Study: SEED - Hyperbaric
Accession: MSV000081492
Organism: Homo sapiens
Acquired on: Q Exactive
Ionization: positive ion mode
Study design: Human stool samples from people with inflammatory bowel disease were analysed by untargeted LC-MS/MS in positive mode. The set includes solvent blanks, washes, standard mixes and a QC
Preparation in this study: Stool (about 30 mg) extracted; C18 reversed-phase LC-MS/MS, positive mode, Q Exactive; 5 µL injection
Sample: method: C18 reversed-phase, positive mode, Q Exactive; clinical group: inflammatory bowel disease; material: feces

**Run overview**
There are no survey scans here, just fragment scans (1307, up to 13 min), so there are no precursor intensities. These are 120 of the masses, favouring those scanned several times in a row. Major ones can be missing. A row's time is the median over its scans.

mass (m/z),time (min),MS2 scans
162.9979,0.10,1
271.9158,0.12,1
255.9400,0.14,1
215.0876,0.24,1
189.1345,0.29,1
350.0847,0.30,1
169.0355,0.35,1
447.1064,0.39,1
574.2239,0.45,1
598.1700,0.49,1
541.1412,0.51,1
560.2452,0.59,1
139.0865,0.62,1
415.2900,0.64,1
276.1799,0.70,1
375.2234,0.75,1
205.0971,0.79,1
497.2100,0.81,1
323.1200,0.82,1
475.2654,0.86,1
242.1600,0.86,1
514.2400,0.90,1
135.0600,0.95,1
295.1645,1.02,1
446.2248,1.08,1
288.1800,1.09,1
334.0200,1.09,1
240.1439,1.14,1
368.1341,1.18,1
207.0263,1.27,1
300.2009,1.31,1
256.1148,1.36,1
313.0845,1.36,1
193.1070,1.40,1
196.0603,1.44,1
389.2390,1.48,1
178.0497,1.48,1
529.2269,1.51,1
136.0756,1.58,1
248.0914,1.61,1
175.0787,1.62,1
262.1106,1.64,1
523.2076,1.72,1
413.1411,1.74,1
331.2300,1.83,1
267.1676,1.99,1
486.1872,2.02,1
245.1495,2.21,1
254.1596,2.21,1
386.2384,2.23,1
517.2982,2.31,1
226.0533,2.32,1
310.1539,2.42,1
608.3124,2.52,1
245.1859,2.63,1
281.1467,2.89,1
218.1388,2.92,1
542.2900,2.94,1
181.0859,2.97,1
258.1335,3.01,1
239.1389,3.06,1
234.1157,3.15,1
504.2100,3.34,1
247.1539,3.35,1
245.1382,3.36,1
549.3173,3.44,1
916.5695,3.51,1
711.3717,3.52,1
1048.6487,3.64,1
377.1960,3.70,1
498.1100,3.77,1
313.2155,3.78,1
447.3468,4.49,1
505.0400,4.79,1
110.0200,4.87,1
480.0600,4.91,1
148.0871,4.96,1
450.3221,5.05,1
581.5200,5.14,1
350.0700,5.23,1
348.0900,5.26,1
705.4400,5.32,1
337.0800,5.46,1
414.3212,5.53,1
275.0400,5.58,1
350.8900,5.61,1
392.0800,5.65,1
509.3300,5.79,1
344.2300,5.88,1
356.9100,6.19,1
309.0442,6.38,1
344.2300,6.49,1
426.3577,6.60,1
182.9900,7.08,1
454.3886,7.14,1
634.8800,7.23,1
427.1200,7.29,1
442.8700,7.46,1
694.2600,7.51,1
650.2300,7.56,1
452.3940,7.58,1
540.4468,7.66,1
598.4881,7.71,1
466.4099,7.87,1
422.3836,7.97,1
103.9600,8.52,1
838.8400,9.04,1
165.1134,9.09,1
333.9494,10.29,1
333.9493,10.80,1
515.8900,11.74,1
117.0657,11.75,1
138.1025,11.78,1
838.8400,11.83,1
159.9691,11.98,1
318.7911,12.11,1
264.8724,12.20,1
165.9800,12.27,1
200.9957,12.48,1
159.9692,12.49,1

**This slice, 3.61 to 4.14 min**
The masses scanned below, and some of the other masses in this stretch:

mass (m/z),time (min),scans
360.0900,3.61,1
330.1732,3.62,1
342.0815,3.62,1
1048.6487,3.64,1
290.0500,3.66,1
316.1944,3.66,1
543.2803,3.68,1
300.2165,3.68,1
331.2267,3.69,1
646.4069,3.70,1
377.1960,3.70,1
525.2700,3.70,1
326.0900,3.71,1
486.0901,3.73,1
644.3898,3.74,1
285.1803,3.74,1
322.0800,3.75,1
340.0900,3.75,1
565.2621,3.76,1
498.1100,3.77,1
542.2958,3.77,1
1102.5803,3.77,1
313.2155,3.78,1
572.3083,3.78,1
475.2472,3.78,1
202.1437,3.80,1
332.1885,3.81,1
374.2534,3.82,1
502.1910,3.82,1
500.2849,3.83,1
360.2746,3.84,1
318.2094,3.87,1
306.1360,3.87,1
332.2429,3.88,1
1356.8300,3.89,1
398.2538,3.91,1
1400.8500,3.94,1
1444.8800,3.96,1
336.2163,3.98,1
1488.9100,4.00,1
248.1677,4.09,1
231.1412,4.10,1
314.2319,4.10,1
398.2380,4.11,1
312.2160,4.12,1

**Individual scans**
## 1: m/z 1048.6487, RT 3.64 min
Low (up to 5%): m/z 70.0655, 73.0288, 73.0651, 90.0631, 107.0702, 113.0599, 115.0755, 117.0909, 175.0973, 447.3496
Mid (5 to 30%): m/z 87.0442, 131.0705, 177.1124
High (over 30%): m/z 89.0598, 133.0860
Tentatively OCCOCCOCCOCCOCCOCCOCCOCCOCCOCCOCCOCCOCCOCCOCCOCCOCCOCCOCCOCCOCCOCCOCCO (C46H94O24, [M+NH4]+).
Possible structures for C46H94O24 [M+NH4]+ (probability): OCCOCCOCCOCCOCCOCCOCCOCCOCCOCCOCCOCCOCCOCCOCCOCCOCCOCCOCCOCCOCCOCCOCCO, p=0.67; other, p=0.33
Peak assignments: m/z 87.0442 C4H7O2+; m/z 89.0598 C4H9O2+; m/z 131.0705 C6H11O3+; m/z 133.0860 C6H13O3+; m/z 177.1124 C8H17O4+

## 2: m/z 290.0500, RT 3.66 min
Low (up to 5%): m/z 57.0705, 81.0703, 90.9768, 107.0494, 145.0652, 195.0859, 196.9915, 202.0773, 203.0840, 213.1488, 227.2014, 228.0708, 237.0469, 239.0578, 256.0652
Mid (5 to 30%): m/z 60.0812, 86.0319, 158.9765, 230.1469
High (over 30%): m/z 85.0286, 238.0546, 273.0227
Composition C16H14Cl2N+; not identified further.
Peak assignments: m/z 57.0705 C4H9+; m/z 158.9765 C7H5Cl2+; m/z 238.0546 C16H11Cl+•; m/z 273.0227 C16H11Cl2+ loss of NH3

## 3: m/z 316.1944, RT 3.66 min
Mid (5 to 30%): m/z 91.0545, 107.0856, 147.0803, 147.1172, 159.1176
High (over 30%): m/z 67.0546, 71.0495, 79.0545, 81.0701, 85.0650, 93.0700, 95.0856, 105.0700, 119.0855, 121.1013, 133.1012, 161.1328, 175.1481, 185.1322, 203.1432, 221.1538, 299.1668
Ion formula probably C16H30NO3S+.
Peak assignments: m/z 67.0546 C5H7+; m/z 71.0495 C4H7O+; m/z 79.0545 C6H7+; m/z 81.0701 C6H9+; m/z 85.0650 C5H9O+; m/z 91.0545 C7H7+; m/z 93.0700 C7H9+; m/z 95.0856 C7H11+; m/z 105.0700 C8H9+; m/z 107.0856 C8H11+; m/z 119.0855 C9H11+; m/z 121.1013 C9H13+; m/z 133.1012 C10H13+; m/z 147.0803 C10H11O+; m/z 147.1172 C11H15+; m/z 159.1176 C12H15+; m/z 161.1328 C12H17+; m/z 175.1481 C13H19+; m/z 185.1322 C14H17+; m/z 203.1432 C14H19O+; m/z 221.1538 C14H21O2+; m/z 299.1668 C16H27O3S+ loss of NH3

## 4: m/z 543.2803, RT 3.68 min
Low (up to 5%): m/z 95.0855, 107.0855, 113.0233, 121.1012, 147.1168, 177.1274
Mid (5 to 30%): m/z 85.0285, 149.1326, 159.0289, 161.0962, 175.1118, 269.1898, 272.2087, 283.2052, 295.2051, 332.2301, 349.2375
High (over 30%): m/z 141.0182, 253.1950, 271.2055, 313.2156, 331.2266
C27H43O11+; most likely C27H42O11 as [M+H]+. No structure assigned. Likely class: Steroids and steroid derivatives.
Possible structures for C27H42O11 [M+H]+ (probability): CC12CCC(OC3OC(C(=O)O)C(O)C(O)C3O)CC1CCC1C2C(=O)CC2(C)C1CCC2(O)C(O)CO, p=0.23; Cortolone-3-glucuronide, CC12CC(OC3OC(C(=O)O)C(O)C(O)C3O)CCC1CCC1C2C(=O)CC2(C)C1CCC2(O)C(O)CO, p=0.13; CC12CCC(O)CC1CCC1C2C(O)CC2(C)C1CCC2(O)C(=O)COC1OC(C(=O)O)C(O)C(O)C1O, p=0.05; other, p=0.59
Peak assignments: m/z 85.0285 C4H5O2+; m/z 95.0855 C7H11+; m/z 107.0855 C8H11+; m/z 121.1012 C9H13+; m/z 141.0182 C6H5O4+; m/z 147.1168 C11H15+; m/z 149.1326 C11H17+; m/z 159.0289 C6H7O5+; m/z 161.0962 C11H13O+; m/z 175.1118 C12H15O+; m/z 177.1274 C12H17O+; m/z 253.1950 C19H25+; m/z 269.1898 C19H25O+; m/z 271.2055 C19H27O+; m/z 283.2052 C20H27O+; m/z 295.2051 C21H27O+; m/z 313.2156 C21H29O2+; m/z 331.2266 C21H31O3+; m/z 349.2375 C21H33O4+

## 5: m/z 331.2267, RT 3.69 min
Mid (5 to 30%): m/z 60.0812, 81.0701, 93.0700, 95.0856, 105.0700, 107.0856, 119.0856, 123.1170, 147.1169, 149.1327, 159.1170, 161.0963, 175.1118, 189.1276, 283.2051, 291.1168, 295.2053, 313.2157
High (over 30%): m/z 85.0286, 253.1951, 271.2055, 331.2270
Composition C21H31O3+; not identified further.
Peak assignments: m/z 81.0701 C6H9+; m/z 85.0286 C4H5O2+; m/z 93.0700 C7H9+; m/z 95.0856 C7H11+; m/z 105.0700 C8H9+; m/z 107.0856 C8H11+; m/z 119.0856 C9H11+; m/z 123.1170 C9H15+; m/z 147.1169 C11H15+; m/z 149.1327 C11H17+; m/z 159.1170 C12H15+; m/z 161.0963 C11H13O+; m/z 175.1118 C12H15O+; m/z 189.1276 C13H17O+; m/z 253.1951 C19H25+ loss of C2H6O3; m/z 271.2055 C19H27O+ loss of C2H4O2; m/z 283.2051 C20H27O+ loss of CH4O2; m/z 295.2053 C21H27O+ loss of 2 H2O; m/z 313.2157 C21H29O2+ loss of H2O; m/z 331.2270 precursor

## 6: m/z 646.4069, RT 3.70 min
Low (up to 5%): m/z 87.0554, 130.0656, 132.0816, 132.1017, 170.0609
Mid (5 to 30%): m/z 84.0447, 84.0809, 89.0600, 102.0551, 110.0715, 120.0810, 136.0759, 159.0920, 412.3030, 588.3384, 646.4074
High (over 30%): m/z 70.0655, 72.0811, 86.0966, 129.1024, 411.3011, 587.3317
Neutral losses: C3H9N to 587.3317. Low-mass fragments fit 159.0920 C10H11N2+, 136.0759 C8H10NO+, 129.1024 C6H13N2O+, 120.0810 C8H10N+, 102.0551 C4H8NO2+, 89.0600 C4H9O2+, 86.0966 C5H12N+, 84.0809 C5H10N+, 84.0447 C4H6NO+, 72.0811 C4H10N+, 70.0655 C4H8N+. Often a marker: 120.0810 (phenylalanine immonium), 86.0966 (leucine or isoleucine immonium), 84.0809 (lysine or pipecolate immonium); isomers are possible. Tentative formulas, best first: C35H56N3O8+, score 0.18.

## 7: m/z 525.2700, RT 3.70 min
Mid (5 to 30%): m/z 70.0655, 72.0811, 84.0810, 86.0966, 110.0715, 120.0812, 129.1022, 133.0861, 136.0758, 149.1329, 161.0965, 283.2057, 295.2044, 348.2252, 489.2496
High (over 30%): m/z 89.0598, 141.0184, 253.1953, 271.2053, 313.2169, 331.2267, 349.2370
Neutral losses: C6H8O6 to 349.2370. Low-mass fragments fit 149.1329 C11H17+, 141.0184 C6H5O4+, 136.0758 C8H10NO+, 133.0861 C6H13O3+, 129.1022 C6H13N2O+, 120.0812 C8H10N+, 89.0598 C4H9O2+, 86.0966 C5H12N+, 84.0810 C5H10N+, 72.0811 C4H10N+, 70.0655 C4H8N+. Often a marker: 133.0861 (polyethylene glycol unit), 89.0598 (polyethylene glycol unit), 86.0966 (leucine or isoleucine immonium); isomers are possible. Tentative formulas, best first: C28H37N4O6+, score 0.21.

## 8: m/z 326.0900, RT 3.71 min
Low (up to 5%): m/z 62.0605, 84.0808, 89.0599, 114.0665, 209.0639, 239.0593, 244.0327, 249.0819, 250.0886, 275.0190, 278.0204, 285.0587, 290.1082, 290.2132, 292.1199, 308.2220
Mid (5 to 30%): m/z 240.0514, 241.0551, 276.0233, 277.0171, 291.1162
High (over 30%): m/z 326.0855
Low-mass fragments fit 84.0808 C5H10N+, 62.0605 C2H8NO+.

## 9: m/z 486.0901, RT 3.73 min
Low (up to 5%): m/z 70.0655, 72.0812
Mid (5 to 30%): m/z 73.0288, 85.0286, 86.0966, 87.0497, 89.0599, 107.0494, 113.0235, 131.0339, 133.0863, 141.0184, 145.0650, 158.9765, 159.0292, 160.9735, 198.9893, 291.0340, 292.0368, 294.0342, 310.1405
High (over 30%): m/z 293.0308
Ion formula probably C19H21ClN3O10+.
Peak assignments: m/z 70.0655 C4H8N+; m/z 73.0288 C3H5O2+; m/z 85.0286 C4H5O2+; m/z 86.0966 C5H12N+; m/z 89.0599 C4H9O2+; m/z 107.0494 C7H7O+; m/z 113.0235 C5H5O3+; m/z 131.0339 C5H7O4+; m/z 133.0863 C6H13O3+; m/z 141.0184 C6H5O4+; m/z 145.0650 C10H9O+; m/z 159.0292 C6H7O5+; m/z 291.0340 C10H11O10+; m/z 292.0368 C14H11ClNO4+

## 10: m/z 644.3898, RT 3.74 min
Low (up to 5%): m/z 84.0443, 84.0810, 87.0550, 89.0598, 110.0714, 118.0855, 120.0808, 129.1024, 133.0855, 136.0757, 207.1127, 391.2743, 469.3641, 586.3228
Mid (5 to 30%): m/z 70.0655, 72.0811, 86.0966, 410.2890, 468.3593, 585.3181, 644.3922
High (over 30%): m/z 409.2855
Neutral losses: C3H9N to 585.3181. Low-mass fragments fit 86.0966 C5H12N+, 72.0811 C4H10N+, 70.0655 C4H8N+. Tentative formulas, best first: C35H54N3O8+, score 0.14.

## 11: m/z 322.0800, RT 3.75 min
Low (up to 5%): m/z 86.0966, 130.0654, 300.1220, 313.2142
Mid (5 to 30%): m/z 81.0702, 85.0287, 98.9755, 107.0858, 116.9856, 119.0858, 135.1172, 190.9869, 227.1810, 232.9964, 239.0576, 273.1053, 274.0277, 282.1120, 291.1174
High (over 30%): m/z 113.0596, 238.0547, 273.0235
Low-mass fragments fit 119.0858 C9H11+, 113.0596 C6H9O2+, 107.0858 C8H11+, 85.0287 C4H5O2+, 81.0702 C6H9+.

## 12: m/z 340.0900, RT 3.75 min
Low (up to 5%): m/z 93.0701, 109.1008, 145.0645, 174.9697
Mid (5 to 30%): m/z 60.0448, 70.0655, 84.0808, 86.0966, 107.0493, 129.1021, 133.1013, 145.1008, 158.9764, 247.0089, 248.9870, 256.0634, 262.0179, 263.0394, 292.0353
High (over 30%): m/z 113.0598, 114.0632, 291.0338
Low-mass fragments fit 133.1013 C10H13+, 113.0598 C6H9O2+, 107.0493 C7H7O+, 86.0966 C5H12N+, 84.0808 C5H10N+, 70.0655 C4H8N+, 60.0448 C2H6NO+. Often a marker: 86.0966 (leucine or isoleucine immonium); isomers are possible.

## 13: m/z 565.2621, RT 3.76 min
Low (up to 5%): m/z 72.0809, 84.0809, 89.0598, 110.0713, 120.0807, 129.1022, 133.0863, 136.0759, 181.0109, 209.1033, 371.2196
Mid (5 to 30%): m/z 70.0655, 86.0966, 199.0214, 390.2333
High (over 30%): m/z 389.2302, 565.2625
C27H42NaO11+; most likely C27H42O11 as [M+Na]+. No structure assigned. Likely class: Steroids and steroid derivatives. Another ion of the same compound would help confirm this.
Peak assignments: m/z 199.0214 C6H8NaO6+; m/z 389.2302 C21H34NaO5+; m/z 565.2625 precursor

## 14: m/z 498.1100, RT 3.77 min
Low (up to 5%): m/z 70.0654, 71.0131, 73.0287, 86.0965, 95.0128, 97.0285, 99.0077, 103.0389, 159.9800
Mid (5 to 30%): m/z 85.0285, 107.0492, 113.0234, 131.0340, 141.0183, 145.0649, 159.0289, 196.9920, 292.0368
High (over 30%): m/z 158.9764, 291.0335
Tentative formulas, best first: C17H24NO16+, score 0.53. Assuming C17H24NO16+: fragments: 291.0335 C10H11O10+, 159.0289 C6H7O5+, 145.0649 C10H9O+, 141.0183 C6H5O4+, 131.0340 C5H7O4+, 113.0234 C5H5O3+, 107.0492 C7H7O+, 85.0285 C4H5O2+.

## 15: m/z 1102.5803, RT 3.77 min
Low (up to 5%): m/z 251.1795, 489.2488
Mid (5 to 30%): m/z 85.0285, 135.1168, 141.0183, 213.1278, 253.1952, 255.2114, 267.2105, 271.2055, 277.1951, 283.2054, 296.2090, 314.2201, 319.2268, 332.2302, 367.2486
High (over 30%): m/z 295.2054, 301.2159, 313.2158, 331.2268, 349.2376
Ion formula probably C54H88NO22+.
Peak assignments: m/z 85.0285 C4H5O2+; m/z 135.1168 C10H15+; m/z 141.0183 C6H5O4+; m/z 213.1278 C15H17O+; m/z 251.1795 C19H23+; m/z 253.1952 C19H25+; m/z 255.2114 C19H27+; m/z 267.2105 C20H27+; m/z 271.2055 C19H27O+; m/z 277.1951 C21H25+; m/z 283.2054 C20H27O+; m/z 295.2054 C21H27O+; m/z 301.2159 C20H29O2+; m/z 313.2158 C21H29O2+; m/z 319.2268 C20H31O3+; m/z 331.2268 C21H31O3+; m/z 349.2376 C21H33O4+; m/z 367.2486 C21H35O5+; m/z 489.2488 C27H37O8+

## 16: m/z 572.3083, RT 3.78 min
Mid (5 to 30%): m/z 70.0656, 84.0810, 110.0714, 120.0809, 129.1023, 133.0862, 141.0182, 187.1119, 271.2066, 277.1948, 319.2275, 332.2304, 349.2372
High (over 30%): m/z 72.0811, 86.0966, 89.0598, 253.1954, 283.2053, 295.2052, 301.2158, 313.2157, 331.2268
Low-mass fragments fit 133.0862 C6H13O3+, 129.1023 C6H13N2O+, 120.0809 C8H10N+, 110.0714 C5H8N3+, 89.0598 C4H9O2+, 86.0966 C5H12N+, 84.0810 C5H10N+, 72.0811 C4H10N+, 70.0656 C4H8N+. Often a marker: 133.0862 (polyethylene glycol unit), 120.0809 (phenylalanine immonium), 110.0714 (histidine immonium); isomers are possible. Tentative formulas, best first: C28H46NO11+, score 0.22.

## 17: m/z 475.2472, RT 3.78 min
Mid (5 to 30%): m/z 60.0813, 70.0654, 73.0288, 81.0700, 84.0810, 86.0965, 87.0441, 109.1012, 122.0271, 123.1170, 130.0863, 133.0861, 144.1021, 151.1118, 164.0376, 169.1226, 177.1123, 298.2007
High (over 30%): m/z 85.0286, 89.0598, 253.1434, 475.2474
C22H39N2O7S+; most likely C22H38N2O7S as [M+H]+. No structure assigned.
Possible structures for C22H38N2O7S [M+H]+ (probability): CCCCCC=CC(CC(=O)OC(CC(=O)[O-])C[N+](C)(C)C)SCC(NC(C)=O)C(=O)O (in silico), p=0.15; other, p=0.85
Peak assignments: m/z 60.0813 C3H10N+; m/z 70.0654 C4H8N+; m/z 73.0288 C3H5O2+; m/z 81.0700 C6H9+; m/z 84.0810 C5H10N+; m/z 85.0286 C4H5O2+; m/z 86.0965 C5H12N+; m/z 87.0441 C4H7O2+; m/z 89.0598 C4H9O2+; m/z 109.1012 C8H13+; m/z 122.0271 C3H8NO2S+; m/z 123.1170 C9H15+; m/z 130.0863 C6H12NO2+; m/z 133.0861 C6H13O3+; m/z 144.1021 C7H14NO2+; m/z 151.1118 C10H15O+; m/z 164.0376 C5H10NO3S+; m/z 169.1226 C10H17O2+; m/z 177.1123 C8H17O4+; m/z 253.1434 C14H21O4+; m/z 298.2007 C16H28NO4+; m/z 475.2474 precursor

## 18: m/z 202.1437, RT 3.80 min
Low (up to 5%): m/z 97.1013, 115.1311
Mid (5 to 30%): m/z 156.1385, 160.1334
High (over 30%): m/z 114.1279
[M+H]+ of C10H19NO3, probably N-Acetylaminooctanoic acid, CCCCCCC(NC(C)=O)C(=O)O. Likely class: Carboxylic acids and derivatives.
Possible structures for C10H19NO3 [M+H]+ (probability): N-Acetylaminooctanoic acid, CCCCCCC(NC(C)=O)C(=O)O, p=0.73; other, p=0.27
Peak assignments: m/z 114.1279 C7H16N+ loss of C3H4O3; m/z 156.1385 C9H18NO+ loss of CH2O2; m/z 160.1334 C8H18NO2+ loss of C2H2O

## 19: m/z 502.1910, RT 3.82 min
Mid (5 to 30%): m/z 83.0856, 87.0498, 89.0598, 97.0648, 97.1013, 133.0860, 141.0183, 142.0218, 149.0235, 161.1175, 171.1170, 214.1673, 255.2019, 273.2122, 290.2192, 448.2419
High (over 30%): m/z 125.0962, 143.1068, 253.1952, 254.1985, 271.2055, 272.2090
Low-mass fragments fit 171.1170 C13H15+, 161.1175 C8H17O3+, 143.1068 C8H15O2+, 133.0860 C6H13O3+, 125.0962 C8H13O+, 97.1013 C7H13+, 97.0648 C6H9O+, 89.0598 C4H9O2+, 83.0856 C6H11+. Often a marker: 89.0598 (polyethylene glycol unit); isomers are possible.

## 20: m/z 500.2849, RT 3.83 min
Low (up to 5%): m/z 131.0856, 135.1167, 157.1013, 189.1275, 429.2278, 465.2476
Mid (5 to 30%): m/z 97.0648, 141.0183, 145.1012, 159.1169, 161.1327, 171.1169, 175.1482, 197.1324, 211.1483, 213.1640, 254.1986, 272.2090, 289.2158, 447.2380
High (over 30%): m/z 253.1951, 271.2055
Tentatively 11-beta-hydroxyandrosterone-3-glucuronide, CC12CC(O)C3C(CCC4CC(OC5OC(C(=O)O)C(O)C(O)C5O)CCC43C)C1CCC2=O or a related isomer (C25H38O9, [M+NH4]+). Likely class: Steroids and steroid derivatives.
Possible structures for C25H38O9 [M+NH4]+ (probability): 11-beta-hydroxyandrosterone-3-glucuronide, CC12CC(O)C3C(CCC4CC(OC5OC(C(=O)O)C(O)C(O)C5O)CCC43C)C1CCC2=O, p=0.41; CC12CCC3C(CCC4CC(OC5OC(C(=O)O)C(O)C(O)C5O)CC(O)C43C)C1CCC2=O, p=0.07; other, p=0.52
Peak assignments: m/z 97.0648 C6H9O+; m/z 131.0856 C10H11+; m/z 141.0183 C6H5O4+; m/z 145.1012 C11H13+; m/z 159.1169 C12H15+; m/z 161.1327 C12H17+; m/z 171.1169 C13H15+; m/z 175.1482 C13H19+; m/z 197.1324 C15H17+; m/z 211.1483 C16H19+; m/z 213.1640 C16H21+; m/z 253.1951 C19H25+; m/z 271.2055 C19H27O+; m/z 289.2158 C19H29O2+; m/z 447.2380 C25H35O7+ loss of 2 H2O + NH3

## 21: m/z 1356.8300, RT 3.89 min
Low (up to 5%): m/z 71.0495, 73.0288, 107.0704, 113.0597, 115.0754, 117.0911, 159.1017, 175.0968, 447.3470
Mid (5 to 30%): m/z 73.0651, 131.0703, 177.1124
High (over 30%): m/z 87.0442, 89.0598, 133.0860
Ion formula probably C60H126NO31+.
Possible structures for C60H122O31 [M+NH4]+ (probability): OCCOCCOCCOCCOCCOCCOCCOCCOCCOCCOCCOCCOCCOCCOCCOCCOCCOCCOCCOCCOCCOCCOCCOCCOCCOCCOCCOCCOCCOCCO, p=0.44; other, p=0.56
Peak assignments: m/z 73.0288 C3H5O2+; m/z 73.0651 C4H9O+; m/z 87.0442 C4H7O2+; m/z 89.0598 C4H9O2+; m/z 117.0911 C6H13O2+; m/z 131.0703 C6H11O3+; m/z 133.0860 C6H13O3+; m/z 177.1124 C8H17O4+

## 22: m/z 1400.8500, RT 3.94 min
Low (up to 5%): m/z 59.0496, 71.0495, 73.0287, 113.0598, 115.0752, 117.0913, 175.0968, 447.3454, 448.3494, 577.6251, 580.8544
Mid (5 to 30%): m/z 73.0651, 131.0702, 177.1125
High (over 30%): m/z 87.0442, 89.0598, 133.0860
Low-mass fragments fit 133.0860 C6H13O3+, 131.0702 C6H11O3+, 89.0598 C4H9O2+, 87.0442 C4H7O2+, 73.0651 C4H9O+. Often a marker: 133.0860 (polyethylene glycol unit), 89.0598 (polyethylene glycol unit); isomers are possible.

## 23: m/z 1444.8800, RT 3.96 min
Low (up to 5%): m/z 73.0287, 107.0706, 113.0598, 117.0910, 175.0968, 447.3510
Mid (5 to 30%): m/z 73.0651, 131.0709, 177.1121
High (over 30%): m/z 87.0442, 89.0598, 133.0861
Low-mass fragments fit 133.0861 C6H13O3+, 131.0709 C6H11O3+, 89.0598 C4H9O2+, 87.0442 C4H7O2+, 73.0651 C4H9O+. Often a marker: 133.0861 (polyethylene glycol unit), 89.0598 (polyethylene glycol unit); isomers are possible.

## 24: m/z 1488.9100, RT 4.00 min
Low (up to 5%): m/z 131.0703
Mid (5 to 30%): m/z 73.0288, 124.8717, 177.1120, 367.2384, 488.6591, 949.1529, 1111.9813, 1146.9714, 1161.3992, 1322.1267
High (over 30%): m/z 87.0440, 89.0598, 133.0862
Low-mass fragments fit 133.0862 C6H13O3+, 89.0598 C4H9O2+, 87.0440 C4H7O2+, 73.0288 C3H5O2+. Often a marker: 133.0862 (polyethylene glycol unit), 89.0598 (polyethylene glycol unit); isomers are possible.

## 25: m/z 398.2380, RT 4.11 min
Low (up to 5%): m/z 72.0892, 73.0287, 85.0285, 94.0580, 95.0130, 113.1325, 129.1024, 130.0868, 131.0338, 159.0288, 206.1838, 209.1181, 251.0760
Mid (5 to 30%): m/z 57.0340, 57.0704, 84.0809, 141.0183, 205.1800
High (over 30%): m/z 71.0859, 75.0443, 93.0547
Ion formula probably C17H36NO9+. This spectrum alone may not be enough to confirm it.
Possible structures for C17H32O9 [M+NH4]+ (probability): C=CCOCCOCCOCCOCCOCCOCCOCC(=O)O, p=0.33; other, p=0.67
Peak assignments: m/z 57.0340 C3H5O+; m/z 57.0704 C4H9+; m/z 71.0859 C5H11+; m/z 75.0443 C3H7O2+; m/z 85.0285 C4H5O2+; m/z 93.0547 C3H9O3+; m/z 113.1325 C8H17+; m/z 141.0183 C6H5O4+; m/z 205.1800 C11H25O3+

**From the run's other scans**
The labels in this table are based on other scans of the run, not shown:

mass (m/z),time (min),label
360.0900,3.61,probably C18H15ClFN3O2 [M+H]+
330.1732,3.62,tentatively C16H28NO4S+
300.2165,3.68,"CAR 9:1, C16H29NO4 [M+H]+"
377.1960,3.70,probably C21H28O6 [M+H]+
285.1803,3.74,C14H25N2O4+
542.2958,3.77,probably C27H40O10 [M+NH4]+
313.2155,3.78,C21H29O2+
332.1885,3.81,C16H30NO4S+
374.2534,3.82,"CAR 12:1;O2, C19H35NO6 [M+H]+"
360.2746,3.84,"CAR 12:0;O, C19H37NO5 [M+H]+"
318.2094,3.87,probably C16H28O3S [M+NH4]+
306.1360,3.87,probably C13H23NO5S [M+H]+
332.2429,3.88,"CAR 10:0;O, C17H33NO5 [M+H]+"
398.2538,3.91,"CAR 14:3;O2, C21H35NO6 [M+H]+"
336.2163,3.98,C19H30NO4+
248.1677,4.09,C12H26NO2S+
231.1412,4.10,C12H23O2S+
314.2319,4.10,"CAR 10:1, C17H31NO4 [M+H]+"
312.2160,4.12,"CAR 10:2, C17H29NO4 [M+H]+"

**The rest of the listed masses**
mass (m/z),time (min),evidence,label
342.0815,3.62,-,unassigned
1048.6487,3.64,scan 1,"tentatively OCCOCCOCCOCCOCCOCCOCCOCCOCCOCCOCCOCCOCCOCCOCCOCCOCCOCCOCCOCCOCCOCCOCCO, C46H94O24 [M+NH4]+, usually a lab contaminant"
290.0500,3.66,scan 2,C16H14Cl2N+
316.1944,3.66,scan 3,tentatively C16H30NO3S+
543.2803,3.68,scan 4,probably C27H42O11 [M+H]+
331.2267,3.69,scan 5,C21H31O3+
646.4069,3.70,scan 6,unassigned
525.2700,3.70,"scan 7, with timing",probably [M+H]+ of the molecule that gives 542.2958 (C27H40O10)
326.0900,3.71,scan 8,unassigned
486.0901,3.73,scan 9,tentatively C19H21ClN3O10+
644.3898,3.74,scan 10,unassigned
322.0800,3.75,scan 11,unassigned
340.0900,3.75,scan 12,unassigned
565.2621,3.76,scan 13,probably C27H42O11 [M+Na]+
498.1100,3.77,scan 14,unassigned
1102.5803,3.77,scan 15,tentatively C54H88NO22+
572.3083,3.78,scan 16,unassigned
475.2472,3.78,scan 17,probably C22H38N2O7S [M+H]+
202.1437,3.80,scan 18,"likely N-Acetylaminooctanoic acid, C10H19NO3 [M+H]+"
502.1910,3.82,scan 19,unassigned
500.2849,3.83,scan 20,"tentatively 11-beta-hydroxyandrosterone-3-glucuronide or an isomer, C25H38O9 [M+NH4]+"
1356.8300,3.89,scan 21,tentatively C60H126NO31+
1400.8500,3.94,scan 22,unassigned
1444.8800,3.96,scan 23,unassigned
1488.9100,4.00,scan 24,unassigned
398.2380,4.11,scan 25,tentatively C17H36NO9+

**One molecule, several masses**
- At 3.77 min, 2 masses probably come from one molecule, C27H40O10: 542.2958 [M+NH4]+ and 525.2700 [M+H]+.